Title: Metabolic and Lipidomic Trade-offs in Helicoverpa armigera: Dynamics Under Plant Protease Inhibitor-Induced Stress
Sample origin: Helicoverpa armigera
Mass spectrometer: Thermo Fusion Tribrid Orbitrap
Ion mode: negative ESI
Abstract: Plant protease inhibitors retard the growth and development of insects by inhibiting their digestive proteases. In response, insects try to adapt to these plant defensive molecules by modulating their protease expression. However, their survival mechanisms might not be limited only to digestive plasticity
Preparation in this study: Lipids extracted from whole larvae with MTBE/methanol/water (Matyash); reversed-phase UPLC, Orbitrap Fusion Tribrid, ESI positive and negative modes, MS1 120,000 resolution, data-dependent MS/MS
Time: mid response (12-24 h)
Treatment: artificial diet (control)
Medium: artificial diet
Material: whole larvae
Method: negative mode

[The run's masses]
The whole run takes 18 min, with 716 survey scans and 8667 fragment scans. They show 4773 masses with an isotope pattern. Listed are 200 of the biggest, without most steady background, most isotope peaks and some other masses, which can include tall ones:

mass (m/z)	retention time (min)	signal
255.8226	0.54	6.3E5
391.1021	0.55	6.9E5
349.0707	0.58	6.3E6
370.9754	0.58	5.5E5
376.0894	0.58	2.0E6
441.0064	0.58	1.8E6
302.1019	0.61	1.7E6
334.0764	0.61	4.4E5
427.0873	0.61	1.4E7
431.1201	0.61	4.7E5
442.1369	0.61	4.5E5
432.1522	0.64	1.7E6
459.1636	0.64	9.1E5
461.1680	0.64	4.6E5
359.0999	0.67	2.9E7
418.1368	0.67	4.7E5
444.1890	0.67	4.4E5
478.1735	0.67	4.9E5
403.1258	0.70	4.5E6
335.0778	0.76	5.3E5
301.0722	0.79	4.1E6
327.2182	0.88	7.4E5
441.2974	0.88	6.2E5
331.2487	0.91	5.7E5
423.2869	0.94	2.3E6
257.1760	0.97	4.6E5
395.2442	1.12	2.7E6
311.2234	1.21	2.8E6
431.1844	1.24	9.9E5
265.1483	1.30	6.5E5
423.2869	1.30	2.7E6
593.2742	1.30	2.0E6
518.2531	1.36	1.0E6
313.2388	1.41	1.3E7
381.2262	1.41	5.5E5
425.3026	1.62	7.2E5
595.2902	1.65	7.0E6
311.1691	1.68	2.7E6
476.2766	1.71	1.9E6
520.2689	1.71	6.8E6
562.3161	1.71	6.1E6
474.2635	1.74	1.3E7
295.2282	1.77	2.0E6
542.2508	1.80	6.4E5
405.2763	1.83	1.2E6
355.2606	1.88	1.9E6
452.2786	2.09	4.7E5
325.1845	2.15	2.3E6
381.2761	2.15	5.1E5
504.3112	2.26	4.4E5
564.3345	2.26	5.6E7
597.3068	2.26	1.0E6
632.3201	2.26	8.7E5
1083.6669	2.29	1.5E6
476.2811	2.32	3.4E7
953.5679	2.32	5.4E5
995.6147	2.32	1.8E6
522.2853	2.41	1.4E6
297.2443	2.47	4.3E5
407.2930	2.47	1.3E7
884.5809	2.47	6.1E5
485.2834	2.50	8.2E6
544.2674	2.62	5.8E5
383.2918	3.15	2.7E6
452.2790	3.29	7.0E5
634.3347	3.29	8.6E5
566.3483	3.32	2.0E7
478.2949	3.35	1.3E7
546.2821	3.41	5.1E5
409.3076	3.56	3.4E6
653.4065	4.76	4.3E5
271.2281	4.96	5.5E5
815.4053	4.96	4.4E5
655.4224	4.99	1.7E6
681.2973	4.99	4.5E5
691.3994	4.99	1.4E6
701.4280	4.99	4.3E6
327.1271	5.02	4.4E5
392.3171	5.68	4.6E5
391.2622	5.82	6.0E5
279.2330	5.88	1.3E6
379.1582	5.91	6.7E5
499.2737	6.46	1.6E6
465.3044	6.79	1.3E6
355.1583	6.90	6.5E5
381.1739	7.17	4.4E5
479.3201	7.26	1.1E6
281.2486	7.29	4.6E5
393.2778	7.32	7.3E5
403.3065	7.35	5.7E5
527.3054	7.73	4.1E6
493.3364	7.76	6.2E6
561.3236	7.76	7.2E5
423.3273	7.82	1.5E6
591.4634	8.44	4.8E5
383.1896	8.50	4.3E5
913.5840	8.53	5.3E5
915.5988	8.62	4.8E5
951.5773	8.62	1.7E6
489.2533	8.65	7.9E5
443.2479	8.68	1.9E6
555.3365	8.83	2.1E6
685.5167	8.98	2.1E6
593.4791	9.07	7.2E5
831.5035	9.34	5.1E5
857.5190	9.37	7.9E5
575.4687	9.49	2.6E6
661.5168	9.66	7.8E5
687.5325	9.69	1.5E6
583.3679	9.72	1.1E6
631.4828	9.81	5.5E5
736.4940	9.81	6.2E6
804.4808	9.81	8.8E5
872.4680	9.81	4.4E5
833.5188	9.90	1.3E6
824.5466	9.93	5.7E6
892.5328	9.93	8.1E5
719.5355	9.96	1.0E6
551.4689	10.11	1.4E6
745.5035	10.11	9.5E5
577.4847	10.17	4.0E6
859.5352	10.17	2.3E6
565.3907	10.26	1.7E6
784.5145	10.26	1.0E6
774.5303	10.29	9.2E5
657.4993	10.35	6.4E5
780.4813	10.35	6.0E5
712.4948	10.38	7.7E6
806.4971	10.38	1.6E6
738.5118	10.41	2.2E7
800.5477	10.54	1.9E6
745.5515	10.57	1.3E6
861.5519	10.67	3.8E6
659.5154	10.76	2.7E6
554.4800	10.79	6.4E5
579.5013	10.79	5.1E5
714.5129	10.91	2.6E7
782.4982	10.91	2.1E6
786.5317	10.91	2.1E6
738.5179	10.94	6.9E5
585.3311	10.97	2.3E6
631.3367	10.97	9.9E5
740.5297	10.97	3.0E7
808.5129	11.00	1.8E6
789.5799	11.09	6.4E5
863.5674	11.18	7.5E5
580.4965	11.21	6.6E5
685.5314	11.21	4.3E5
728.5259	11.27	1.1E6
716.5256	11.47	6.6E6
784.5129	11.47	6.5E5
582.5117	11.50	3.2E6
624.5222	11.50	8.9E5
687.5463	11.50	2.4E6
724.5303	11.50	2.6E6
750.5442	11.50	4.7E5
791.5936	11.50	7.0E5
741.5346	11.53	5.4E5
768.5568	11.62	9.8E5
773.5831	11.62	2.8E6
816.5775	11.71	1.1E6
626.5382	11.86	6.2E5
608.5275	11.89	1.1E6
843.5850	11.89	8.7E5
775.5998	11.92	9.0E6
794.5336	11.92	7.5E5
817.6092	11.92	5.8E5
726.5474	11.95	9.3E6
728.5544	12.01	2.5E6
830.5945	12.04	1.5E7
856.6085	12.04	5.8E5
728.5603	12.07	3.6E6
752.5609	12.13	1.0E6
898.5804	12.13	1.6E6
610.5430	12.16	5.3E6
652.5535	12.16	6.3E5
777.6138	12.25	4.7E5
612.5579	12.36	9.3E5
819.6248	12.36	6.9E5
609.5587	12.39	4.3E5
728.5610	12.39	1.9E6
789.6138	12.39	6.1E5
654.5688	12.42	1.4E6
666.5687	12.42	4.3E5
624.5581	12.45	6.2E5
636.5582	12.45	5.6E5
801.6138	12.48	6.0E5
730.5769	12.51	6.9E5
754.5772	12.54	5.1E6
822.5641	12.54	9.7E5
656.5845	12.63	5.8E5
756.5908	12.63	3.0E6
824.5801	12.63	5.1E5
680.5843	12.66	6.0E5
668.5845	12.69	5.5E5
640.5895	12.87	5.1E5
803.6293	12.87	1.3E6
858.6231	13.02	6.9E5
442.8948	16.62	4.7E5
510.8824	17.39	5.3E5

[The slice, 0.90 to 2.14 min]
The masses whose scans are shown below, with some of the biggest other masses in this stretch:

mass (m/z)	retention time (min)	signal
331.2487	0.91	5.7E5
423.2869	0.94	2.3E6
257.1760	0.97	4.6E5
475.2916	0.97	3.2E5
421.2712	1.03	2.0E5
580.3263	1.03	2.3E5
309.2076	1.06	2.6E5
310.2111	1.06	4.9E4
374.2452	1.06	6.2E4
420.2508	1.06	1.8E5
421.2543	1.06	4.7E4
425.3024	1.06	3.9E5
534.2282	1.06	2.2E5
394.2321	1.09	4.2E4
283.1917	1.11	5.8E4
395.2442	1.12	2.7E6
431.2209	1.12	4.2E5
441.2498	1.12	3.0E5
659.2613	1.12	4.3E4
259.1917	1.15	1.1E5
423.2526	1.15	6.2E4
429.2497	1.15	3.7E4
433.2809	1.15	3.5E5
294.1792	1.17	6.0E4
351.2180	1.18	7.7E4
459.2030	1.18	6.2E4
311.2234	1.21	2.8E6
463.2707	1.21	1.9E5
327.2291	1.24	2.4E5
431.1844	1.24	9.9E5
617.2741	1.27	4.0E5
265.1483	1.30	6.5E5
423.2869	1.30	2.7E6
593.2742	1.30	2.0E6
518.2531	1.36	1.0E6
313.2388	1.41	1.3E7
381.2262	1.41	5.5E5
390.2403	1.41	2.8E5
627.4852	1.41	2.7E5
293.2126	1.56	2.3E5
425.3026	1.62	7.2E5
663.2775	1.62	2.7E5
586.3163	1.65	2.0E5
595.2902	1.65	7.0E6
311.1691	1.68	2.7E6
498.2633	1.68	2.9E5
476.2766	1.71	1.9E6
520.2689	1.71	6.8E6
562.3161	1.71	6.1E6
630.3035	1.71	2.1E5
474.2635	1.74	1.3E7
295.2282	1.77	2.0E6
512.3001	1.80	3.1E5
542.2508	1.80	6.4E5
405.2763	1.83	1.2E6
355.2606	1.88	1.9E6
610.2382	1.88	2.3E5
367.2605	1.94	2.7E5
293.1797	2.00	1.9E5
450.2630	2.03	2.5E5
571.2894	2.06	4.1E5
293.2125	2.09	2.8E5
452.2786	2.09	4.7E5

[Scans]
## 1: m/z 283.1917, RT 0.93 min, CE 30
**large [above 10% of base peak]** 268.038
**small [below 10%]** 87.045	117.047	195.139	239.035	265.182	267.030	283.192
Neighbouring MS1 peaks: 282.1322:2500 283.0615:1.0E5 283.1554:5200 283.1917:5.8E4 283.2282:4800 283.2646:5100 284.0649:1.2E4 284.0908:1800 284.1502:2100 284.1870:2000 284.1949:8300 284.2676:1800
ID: The ion is C16H27O4-. A better scan would help confirm this. Some main peaks are unassigned, so the spectrum may be mixed. The spectrum may be mixed.

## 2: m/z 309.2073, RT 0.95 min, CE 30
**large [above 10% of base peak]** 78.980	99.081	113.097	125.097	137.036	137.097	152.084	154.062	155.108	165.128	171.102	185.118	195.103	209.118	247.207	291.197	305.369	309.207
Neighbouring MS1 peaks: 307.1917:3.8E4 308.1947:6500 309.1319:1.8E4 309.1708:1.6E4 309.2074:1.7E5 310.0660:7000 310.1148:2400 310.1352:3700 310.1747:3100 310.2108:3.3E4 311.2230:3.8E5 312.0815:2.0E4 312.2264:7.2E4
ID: The ion is C18H29O4-. Estimated probability 1.00.
Peak assignments:
  99.081 = C6H11O-
  113.097 = C7H13O- (C11H16O3 lost)
  125.097 = C8H13O- (C10H16O3 lost)
  137.097 = C9H13O- (C9H16O3 lost)
  152.084 = C9H12O2-•
  155.108 = C9H15O2- (C9H14O2 lost)
  165.128 = C11H17O- (C7H12O3 lost)
  171.102 = C9H15O3- (C9H14O lost)
  185.118 = C10H17O3- (C8H12O lost)
  195.103 = C11H15O3- (C7H14O lost)
  209.118 = C12H17O3- (C6H12O lost)
  247.207 = C17H27O- (CH2O3 lost)
  291.197 = C18H27O3- (H2O lost)
  309.207 = C18H29O4- (precursor)

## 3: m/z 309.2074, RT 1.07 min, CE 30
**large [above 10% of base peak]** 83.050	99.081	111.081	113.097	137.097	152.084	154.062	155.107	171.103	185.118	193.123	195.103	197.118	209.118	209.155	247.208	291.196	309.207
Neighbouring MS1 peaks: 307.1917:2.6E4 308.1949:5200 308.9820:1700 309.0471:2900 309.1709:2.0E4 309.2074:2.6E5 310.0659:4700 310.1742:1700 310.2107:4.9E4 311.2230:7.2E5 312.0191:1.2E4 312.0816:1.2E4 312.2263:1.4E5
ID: The ion is C18H29O4-. Estimated probability 1.00.
Peak assignments:
  83.050 = C5H7O-
  99.081 = C6H11O-
  111.081 = C7H11O- (C11H18O3 lost)
  113.097 = C7H13O- (C11H16O3 lost)
  137.097 = C9H13O- (C9H16O3 lost)
  152.084 = C9H12O2-•
  155.107 = C9H15O2- (C9H14O2 lost)
  171.103 = C9H15O3- (C9H14O lost)
  185.118 = C10H17O3- (C8H12O lost)
  193.123 = C12H17O2- (C6H12O2 lost)
  195.103 = C11H15O3- (C7H14O lost)
  197.118 = C11H17O3- (C7H12O lost)
  209.118 = C12H17O3- (C6H12O lost)
  209.155 = C13H21O2- (C5H8O2 lost)
  247.208 = C17H27O- (CH2O3 lost)
  291.196 = C18H27O3- (H2O lost)
  309.207 = C18H29O4- (precursor)

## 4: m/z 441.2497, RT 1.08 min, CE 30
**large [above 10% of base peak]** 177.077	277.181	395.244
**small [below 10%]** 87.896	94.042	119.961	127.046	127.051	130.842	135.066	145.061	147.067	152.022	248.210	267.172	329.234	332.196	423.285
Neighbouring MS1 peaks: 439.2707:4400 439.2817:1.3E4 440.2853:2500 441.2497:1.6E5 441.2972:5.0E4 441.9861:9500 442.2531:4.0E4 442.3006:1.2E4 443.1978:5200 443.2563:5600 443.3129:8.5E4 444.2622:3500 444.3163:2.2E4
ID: The ion is C23H37O8-. Estimated probability 1.00. Class: Fatty Acyls.
Peak assignments:
  135.066 = C5H11O4-
  147.067 = C6H11O4-
  177.077 = C7H13O5-
  277.181 = C17H25O3- (C6H12O5 lost)
  395.244 = C22H35O6- (CH2O2 lost)

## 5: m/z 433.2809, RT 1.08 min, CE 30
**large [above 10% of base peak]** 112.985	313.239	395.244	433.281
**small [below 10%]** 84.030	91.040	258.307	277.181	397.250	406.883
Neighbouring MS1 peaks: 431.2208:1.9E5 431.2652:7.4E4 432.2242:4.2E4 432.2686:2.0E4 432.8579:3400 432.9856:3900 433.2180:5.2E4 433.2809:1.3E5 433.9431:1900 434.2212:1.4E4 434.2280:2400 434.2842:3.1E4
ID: The ion is C22H41O8-. Estimated probability 0.96. Class: Fatty Acyls.
Peak assignments:
  91.040 = C3H7O3-
  313.239 = C18H33O4- (C4H8O4 lost)
  433.281 = C22H41O8- (precursor)

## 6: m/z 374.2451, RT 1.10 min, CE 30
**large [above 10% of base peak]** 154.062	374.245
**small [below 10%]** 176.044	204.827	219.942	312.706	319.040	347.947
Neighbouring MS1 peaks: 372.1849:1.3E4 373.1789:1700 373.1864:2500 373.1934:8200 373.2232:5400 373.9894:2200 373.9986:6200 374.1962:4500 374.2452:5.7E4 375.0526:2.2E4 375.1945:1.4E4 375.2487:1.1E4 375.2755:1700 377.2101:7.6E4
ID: Best ion formula, uncertain: C21H32N3O3-. This ion alone may not settle the call.

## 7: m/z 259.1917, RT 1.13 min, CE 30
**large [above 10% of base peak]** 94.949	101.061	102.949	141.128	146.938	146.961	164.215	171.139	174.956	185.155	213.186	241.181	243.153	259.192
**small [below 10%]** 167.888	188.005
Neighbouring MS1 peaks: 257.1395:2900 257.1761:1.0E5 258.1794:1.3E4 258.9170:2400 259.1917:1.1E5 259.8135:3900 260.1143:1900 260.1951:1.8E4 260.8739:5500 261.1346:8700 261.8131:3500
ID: The ion is C14H27O4-. Estimated probability 1.00. Class: Fatty Acyls.
Peak assignments:
  101.061 = C5H9O2- (C9H18O2 lost)
  141.128 = C9H17O- (C5H10O3 lost)
  171.139 = C10H19O2- (C4H8O2 lost)
  185.155 = C11H21O2- (C3H6O2 lost)
  213.186 = C13H25O2- (CH2O2 lost)
  241.181 = C14H25O3- (H2O lost)
  259.192 = C14H27O4- (precursor)

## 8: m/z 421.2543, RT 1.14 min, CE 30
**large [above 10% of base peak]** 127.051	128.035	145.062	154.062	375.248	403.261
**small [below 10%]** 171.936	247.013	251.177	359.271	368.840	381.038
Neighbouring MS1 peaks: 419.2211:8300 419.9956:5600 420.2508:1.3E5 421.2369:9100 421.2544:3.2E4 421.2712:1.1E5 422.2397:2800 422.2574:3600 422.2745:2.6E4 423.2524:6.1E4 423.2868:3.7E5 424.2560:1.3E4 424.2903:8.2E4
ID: The ion is C22H34N3O5-. What was isolated is the M+1 isotope of that ion. Estimated probability 0.96. The spectrum may be mixed.

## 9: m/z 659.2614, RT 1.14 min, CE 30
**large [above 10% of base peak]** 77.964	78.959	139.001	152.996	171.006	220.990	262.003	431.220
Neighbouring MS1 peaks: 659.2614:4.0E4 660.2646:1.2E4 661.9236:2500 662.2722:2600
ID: Unassigned.

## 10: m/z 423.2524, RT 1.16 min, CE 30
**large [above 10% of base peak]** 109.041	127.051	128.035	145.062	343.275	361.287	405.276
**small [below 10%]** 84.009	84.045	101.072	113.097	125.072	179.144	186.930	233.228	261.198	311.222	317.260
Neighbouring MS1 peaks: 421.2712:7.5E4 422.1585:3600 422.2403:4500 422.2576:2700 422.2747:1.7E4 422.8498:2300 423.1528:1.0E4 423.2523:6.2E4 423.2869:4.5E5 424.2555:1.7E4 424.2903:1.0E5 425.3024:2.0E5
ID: No annotation. The spectrum may be mixed.

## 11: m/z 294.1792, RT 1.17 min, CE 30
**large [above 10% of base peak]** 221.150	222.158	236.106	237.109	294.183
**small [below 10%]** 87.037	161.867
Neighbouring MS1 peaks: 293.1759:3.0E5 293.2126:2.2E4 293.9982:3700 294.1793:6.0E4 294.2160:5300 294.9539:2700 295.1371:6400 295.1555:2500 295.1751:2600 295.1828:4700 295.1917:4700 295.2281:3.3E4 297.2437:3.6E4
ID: The ion is C17H25O4-. What was isolated is the M+1 isotope of that ion.

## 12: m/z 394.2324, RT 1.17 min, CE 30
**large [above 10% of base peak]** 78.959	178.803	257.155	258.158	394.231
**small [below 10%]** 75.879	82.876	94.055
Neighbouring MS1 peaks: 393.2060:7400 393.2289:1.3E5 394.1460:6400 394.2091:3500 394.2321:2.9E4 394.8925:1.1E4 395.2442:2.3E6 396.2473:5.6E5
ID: The ion is C22H33O6-. What was isolated is the M+1 isotope of that ion.

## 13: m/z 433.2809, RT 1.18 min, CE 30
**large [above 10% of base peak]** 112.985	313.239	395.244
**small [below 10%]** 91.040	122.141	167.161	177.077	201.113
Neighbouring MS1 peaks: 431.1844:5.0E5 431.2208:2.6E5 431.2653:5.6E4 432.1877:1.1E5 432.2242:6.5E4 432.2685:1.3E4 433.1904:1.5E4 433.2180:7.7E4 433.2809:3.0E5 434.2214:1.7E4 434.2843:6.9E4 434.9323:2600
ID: The ion is C22H41O8-. Estimated probability 0.96. Class: Fatty Acyls.
Peak assignments:
  91.040 = C3H7O3-
  177.077 = C7H13O5-
  201.113 = C10H17O4-
  313.239 = C18H33O4- (C4H8O4 lost)

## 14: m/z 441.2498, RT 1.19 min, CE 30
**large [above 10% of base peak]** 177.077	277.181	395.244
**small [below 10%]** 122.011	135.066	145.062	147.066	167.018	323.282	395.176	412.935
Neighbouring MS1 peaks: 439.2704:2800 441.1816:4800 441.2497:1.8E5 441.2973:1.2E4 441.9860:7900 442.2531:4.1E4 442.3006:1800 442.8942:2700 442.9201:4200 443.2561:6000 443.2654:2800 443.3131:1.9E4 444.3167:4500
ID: The ion is C23H37O8-. Estimated probability 1.00. Class: Fatty Acyls.
Peak assignments:
  147.066 = C6H11O4-
  177.077 = C7H13O5-
  277.181 = C17H25O3- (C6H12O5 lost)
  395.244 = C22H35O6- (CH2O2 lost)

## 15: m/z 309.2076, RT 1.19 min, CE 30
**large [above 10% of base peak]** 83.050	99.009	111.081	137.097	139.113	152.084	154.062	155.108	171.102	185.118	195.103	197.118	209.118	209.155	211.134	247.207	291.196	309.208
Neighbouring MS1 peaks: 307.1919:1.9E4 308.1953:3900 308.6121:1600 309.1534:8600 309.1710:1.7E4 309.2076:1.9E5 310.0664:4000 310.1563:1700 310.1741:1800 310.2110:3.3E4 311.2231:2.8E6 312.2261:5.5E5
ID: The ion is C18H29O4-. Estimated probability 1.00.
Peak assignments:
  83.050 = C5H7O-
  99.009 = C4H3O3-
  111.081 = C7H11O- (C11H18O3 lost)
  137.097 = C9H13O- (C9H16O3 lost)
  139.113 = C9H15O- (C9H14O3 lost)
  152.084 = C9H12O2-•
  155.108 = C9H15O2- (C9H14O2 lost)
  171.102 = C9H15O3- (C9H14O lost)
  185.118 = C10H17O3- (C8H12O lost)
  195.103 = C11H15O3- (C7H14O lost)
  197.118 = C11H17O3- (C7H12O lost)
  209.118 = C12H17O3- (C6H12O lost)
  209.155 = C13H21O2- (C5H8O2 lost)
  211.134 = C12H19O3- (C6H10O lost)
  247.207 = C17H27O- (CH2O3 lost)
  291.196 = C18H27O3- (H2O lost)
  309.208 = C18H29O4- (precursor)

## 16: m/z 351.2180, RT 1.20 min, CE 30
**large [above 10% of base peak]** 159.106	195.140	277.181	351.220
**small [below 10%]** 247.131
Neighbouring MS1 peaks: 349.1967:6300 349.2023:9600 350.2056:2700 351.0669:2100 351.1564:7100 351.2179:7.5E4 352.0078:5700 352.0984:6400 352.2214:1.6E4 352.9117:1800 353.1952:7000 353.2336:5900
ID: The ion is C20H31O5-. Estimated probability 0.94.
Peak assignments:
  195.140 = C12H19O2- (C8H12O3 lost)
  277.181 = C17H25O3- (C3H6O2 lost)
  351.220 = C20H31O5- (precursor)

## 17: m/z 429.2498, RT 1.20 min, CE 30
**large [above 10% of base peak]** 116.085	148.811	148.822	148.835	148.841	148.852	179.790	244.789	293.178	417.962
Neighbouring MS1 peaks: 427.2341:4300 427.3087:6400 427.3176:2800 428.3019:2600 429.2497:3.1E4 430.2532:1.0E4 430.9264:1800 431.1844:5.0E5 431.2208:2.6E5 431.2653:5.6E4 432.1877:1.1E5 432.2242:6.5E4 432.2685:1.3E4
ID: The ion is C20H36F3O6-. This ion alone may not settle the call. Some main peaks are unassigned, so the spectrum may be mixed.

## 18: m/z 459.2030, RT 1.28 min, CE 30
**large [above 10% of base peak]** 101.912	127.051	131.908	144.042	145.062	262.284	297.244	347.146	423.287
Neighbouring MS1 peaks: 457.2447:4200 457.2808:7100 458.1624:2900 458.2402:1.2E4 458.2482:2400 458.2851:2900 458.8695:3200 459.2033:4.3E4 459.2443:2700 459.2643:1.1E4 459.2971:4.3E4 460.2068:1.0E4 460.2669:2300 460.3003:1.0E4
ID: Unknown. The spectrum may be mixed.

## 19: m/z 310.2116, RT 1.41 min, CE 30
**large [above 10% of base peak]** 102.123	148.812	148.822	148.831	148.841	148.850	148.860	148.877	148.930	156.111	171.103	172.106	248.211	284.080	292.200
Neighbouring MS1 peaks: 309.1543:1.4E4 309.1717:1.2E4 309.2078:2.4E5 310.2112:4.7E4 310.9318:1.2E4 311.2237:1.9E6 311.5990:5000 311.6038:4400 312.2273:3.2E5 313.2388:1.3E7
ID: The ion is C18H29O4-. What was isolated is the M+1 isotope of that ion.

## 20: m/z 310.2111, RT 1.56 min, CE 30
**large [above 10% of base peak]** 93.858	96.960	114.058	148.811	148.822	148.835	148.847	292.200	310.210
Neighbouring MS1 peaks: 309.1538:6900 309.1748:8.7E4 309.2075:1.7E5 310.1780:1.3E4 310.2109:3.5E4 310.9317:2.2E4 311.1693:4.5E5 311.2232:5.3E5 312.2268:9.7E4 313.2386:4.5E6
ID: The ion is C18H29O4-. What was isolated is the M+1 isotope of that ion.

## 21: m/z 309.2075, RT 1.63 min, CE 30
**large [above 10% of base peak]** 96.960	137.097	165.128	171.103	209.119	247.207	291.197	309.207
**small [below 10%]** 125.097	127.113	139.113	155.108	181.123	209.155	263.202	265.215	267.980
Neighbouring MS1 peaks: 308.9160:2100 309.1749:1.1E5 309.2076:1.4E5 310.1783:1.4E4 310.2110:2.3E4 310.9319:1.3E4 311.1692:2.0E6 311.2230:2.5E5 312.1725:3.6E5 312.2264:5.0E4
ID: The ion is C18H29O4-. Estimated probability 1.00.
Peak assignments:
  125.097 = C8H13O- (C10H16O3 lost)
  127.113 = C8H15O- (C10H14O3 lost)
  137.097 = C9H13O- (C9H16O3 lost)
  139.113 = C9H15O- (C9H14O3 lost)
  155.108 = C9H15O2- (C9H14O2 lost)
  165.128 = C11H17O- (C7H12O3 lost)
  171.103 = C9H15O3- (C9H14O lost)
  181.123 = C11H17O2- (C7H12O2 lost)
  209.119 = C12H17O3- (C6H12O lost)
  209.155 = C13H21O2- (C5H8O2 lost)
  247.207 = C17H27O- (CH2O3 lost)
  263.202 = C17H27O2- (CH2O2 lost)
  291.197 = C18H27O3- (H2O lost)
  309.207 = C18H29O4- (precursor)

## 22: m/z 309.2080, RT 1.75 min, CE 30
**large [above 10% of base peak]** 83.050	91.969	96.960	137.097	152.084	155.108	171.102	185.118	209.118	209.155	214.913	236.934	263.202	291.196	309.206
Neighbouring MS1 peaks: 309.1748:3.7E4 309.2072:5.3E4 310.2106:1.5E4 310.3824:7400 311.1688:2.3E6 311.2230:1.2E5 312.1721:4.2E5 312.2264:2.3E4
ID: The ion is C18H29O4-. Estimated probability 1.00.
Peak assignments:
  83.050 = C5H7O-
  137.097 = C9H13O- (C9H16O3 lost)
  152.084 = C9H12O2-•
  155.108 = C9H15O2- (C9H14O2 lost)
  171.102 = C9H15O3- (C9H14O lost)
  185.118 = C10H17O3- (C8H12O lost)
  209.118 = C12H17O3- (C6H12O lost)
  209.155 = C13H21O2- (C5H8O2 lost)
  263.202 = C17H27O2- (CH2O2 lost)
  291.196 = C18H27O3- (H2O lost)
  309.206 = C18H29O4- (precursor)

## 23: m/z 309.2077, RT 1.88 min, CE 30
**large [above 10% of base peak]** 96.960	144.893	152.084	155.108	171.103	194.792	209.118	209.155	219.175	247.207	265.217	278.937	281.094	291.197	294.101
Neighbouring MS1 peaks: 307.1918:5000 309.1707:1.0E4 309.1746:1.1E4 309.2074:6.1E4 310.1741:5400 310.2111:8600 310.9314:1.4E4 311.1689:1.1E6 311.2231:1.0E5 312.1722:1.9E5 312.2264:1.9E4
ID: The ion is C18H29O4-. Estimated probability 0.98.
Peak assignments:
  152.084 = C9H12O2-•
  155.108 = C9H15O2- (C9H14O2 lost)
  171.103 = C9H15O3- (C9H14O lost)
  209.118 = C12H17O3- (C6H12O lost)
  209.155 = C13H21O2- (C5H8O2 lost)
  219.175 = C15H23O- (C3H6O3 lost)
  247.207 = C17H27O- (CH2O3 lost)
  265.217 = C17H29O2- (CO2 lost)
  291.197 = C18H27O3- (H2O lost)

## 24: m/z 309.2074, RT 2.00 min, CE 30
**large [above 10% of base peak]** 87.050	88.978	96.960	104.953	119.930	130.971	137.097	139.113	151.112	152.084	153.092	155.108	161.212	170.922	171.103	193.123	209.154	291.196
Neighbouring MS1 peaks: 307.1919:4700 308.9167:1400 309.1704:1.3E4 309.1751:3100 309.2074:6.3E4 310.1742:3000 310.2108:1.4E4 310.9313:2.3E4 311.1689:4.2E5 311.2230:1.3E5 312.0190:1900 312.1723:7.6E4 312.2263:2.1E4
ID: The ion is C18H29O4-. Estimated probability 0.99.
Peak assignments:
  137.097 = C9H13O- (C9H16O3 lost)
  139.113 = C9H15O- (C9H14O3 lost)
  151.112 = C10H15O- (C8H14O3 lost)
  152.084 = C9H12O2-•
  153.092 = C9H13O2- (C9H16O2 lost)
  155.108 = C9H15O2- (C9H14O2 lost)
  171.103 = C9H15O3- (C9H14O lost)
  193.123 = C12H17O2- (C6H12O2 lost)
  209.154 = C13H21O2- (C5H8O2 lost)
  291.196 = C18H27O3- (H2O lost)

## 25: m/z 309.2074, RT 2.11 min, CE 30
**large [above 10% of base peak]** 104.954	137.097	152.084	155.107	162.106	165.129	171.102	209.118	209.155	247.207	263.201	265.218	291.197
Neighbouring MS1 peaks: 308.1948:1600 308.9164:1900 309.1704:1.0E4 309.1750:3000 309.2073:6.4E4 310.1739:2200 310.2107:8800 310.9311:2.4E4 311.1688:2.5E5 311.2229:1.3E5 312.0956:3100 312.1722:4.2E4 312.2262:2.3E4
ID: The ion is C18H29O4-. Estimated probability 1.00. Class: Fatty Acyls.
Peak assignments:
  137.097 = C9H13O- (C9H16O3 lost)
  152.084 = C9H12O2-•
  155.107 = C9H15O2- (C9H14O2 lost)
  162.106 = C11H14O-•
  165.129 = C11H17O- (C7H12O3 lost)
  171.102 = C9H15O3- (C9H14O lost)
  209.118 = C12H17O3- (C6H12O lost)
  209.155 = C13H21O2- (C5H8O2 lost)
  247.207 = C17H27O- (CH2O3 lost)
  263.201 = C17H27O2- (CH2O2 lost)
  265.218 = C17H29O2- (CO2 lost)
  291.197 = C18H27O3- (H2O lost)

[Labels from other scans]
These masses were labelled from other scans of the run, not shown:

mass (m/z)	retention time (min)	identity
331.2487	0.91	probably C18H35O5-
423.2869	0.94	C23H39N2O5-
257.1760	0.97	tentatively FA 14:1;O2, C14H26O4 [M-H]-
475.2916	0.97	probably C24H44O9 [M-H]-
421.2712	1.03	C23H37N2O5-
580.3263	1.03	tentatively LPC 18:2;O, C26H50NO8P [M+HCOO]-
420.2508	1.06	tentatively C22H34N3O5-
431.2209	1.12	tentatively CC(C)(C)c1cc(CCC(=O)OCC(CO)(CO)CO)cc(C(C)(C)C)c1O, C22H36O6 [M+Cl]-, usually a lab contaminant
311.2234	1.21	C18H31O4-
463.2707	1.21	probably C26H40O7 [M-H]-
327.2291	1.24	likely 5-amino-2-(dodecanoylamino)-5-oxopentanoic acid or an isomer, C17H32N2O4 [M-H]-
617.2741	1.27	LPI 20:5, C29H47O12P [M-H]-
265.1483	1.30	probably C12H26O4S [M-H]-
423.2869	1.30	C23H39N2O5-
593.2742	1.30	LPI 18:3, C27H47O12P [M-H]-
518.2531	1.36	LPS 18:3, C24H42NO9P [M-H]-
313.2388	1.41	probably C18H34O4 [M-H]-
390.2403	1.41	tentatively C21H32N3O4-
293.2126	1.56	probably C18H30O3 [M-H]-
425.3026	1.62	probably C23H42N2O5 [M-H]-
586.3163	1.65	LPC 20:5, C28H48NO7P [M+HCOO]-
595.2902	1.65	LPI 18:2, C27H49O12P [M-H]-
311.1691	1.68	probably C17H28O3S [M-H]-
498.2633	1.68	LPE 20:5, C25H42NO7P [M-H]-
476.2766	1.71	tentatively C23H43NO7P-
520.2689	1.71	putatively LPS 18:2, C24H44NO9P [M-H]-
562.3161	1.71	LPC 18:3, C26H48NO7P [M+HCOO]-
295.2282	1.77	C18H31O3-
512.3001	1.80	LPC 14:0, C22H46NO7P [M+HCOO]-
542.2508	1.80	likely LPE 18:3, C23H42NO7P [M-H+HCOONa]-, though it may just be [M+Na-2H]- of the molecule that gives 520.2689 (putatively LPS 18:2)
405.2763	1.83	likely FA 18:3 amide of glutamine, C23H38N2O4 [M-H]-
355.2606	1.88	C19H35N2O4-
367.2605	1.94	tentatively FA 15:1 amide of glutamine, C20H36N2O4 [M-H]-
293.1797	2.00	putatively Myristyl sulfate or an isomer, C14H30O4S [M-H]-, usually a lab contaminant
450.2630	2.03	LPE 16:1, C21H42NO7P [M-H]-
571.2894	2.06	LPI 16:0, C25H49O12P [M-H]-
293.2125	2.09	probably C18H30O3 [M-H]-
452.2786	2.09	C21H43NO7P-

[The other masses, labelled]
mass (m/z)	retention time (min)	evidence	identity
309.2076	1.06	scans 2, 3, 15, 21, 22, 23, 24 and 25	C18H29O4-
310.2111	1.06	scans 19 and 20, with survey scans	probably an isotope peak of 309.2076
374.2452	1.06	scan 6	tentatively C21H32N3O3-
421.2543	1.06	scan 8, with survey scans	probably an isotope peak of 420.2508
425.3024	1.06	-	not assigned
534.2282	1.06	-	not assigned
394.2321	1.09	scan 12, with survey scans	probably an isotope peak of 393.2288
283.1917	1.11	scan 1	probably C16H27O4- (the spectrum may be mixed)
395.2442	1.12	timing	probably [M-H]- of the molecule that gives 431.2209 (C22H36O6), usually a lab contaminant
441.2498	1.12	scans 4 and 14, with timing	probably [M+HCOO]- of the molecule that gives 431.2209 (C22H36O6), usually a lab contaminant
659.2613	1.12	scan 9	not assigned
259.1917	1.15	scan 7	C14H27O4-
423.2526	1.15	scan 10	not assigned
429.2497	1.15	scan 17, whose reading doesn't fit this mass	not assigned
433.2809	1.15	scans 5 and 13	C22H41O8-
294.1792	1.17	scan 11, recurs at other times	perhaps an isotope peak of C17H25O4- (perhaps background, or a peak's tail)
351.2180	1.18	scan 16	C20H31O5-
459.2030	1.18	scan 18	not assigned
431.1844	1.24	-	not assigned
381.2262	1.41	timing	probably [M-H+HCOONa]- of the molecule that gives 313.2388 (C18H34O4)
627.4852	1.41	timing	probably [2M-H]- of the molecule that gives 313.2388 (C18H34O4)
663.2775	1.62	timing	probably [M-H+HCOONa]- of the molecule that gives 595.2902 (LPI 18:2)
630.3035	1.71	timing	probably [M+HCOO+HCOONa]- of the molecule that gives 562.3161 (LPC 18:3)
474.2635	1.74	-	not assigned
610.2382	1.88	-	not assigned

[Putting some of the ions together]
- At 1.12 min, 3 masses probably come from one molecule, tentatively CC(C)(C)c1cc(CCC(=O)OCC(CO)(CO)CO)cc(C(C)(C)C)c1O (C22H36O6), usually a lab contaminant: 431.2209 [M+Cl]-, 395.2442 [M-H]- and 441.2498 [M+HCOO]-.
- At 1.41 min, 3 masses probably come from one molecule, C18H34O4: 313.2388 [M-H]-, 381.2262 [M-H+HCOONa]- and 627.4852 [2M-H]-.
- At 1.65 min, 2 masses probably come from one molecule, LPI 18:2 (C27H49O12P): 595.2902 [M-H]- and 663.2775 [M-H+HCOONa]-.
- At 1.71 min, 2 masses probably come from one molecule, LPC 18:3 (C26H48NO7P): 562.3161 [M+HCOO]- and 630.3035 [M+HCOO+HCOONa]-.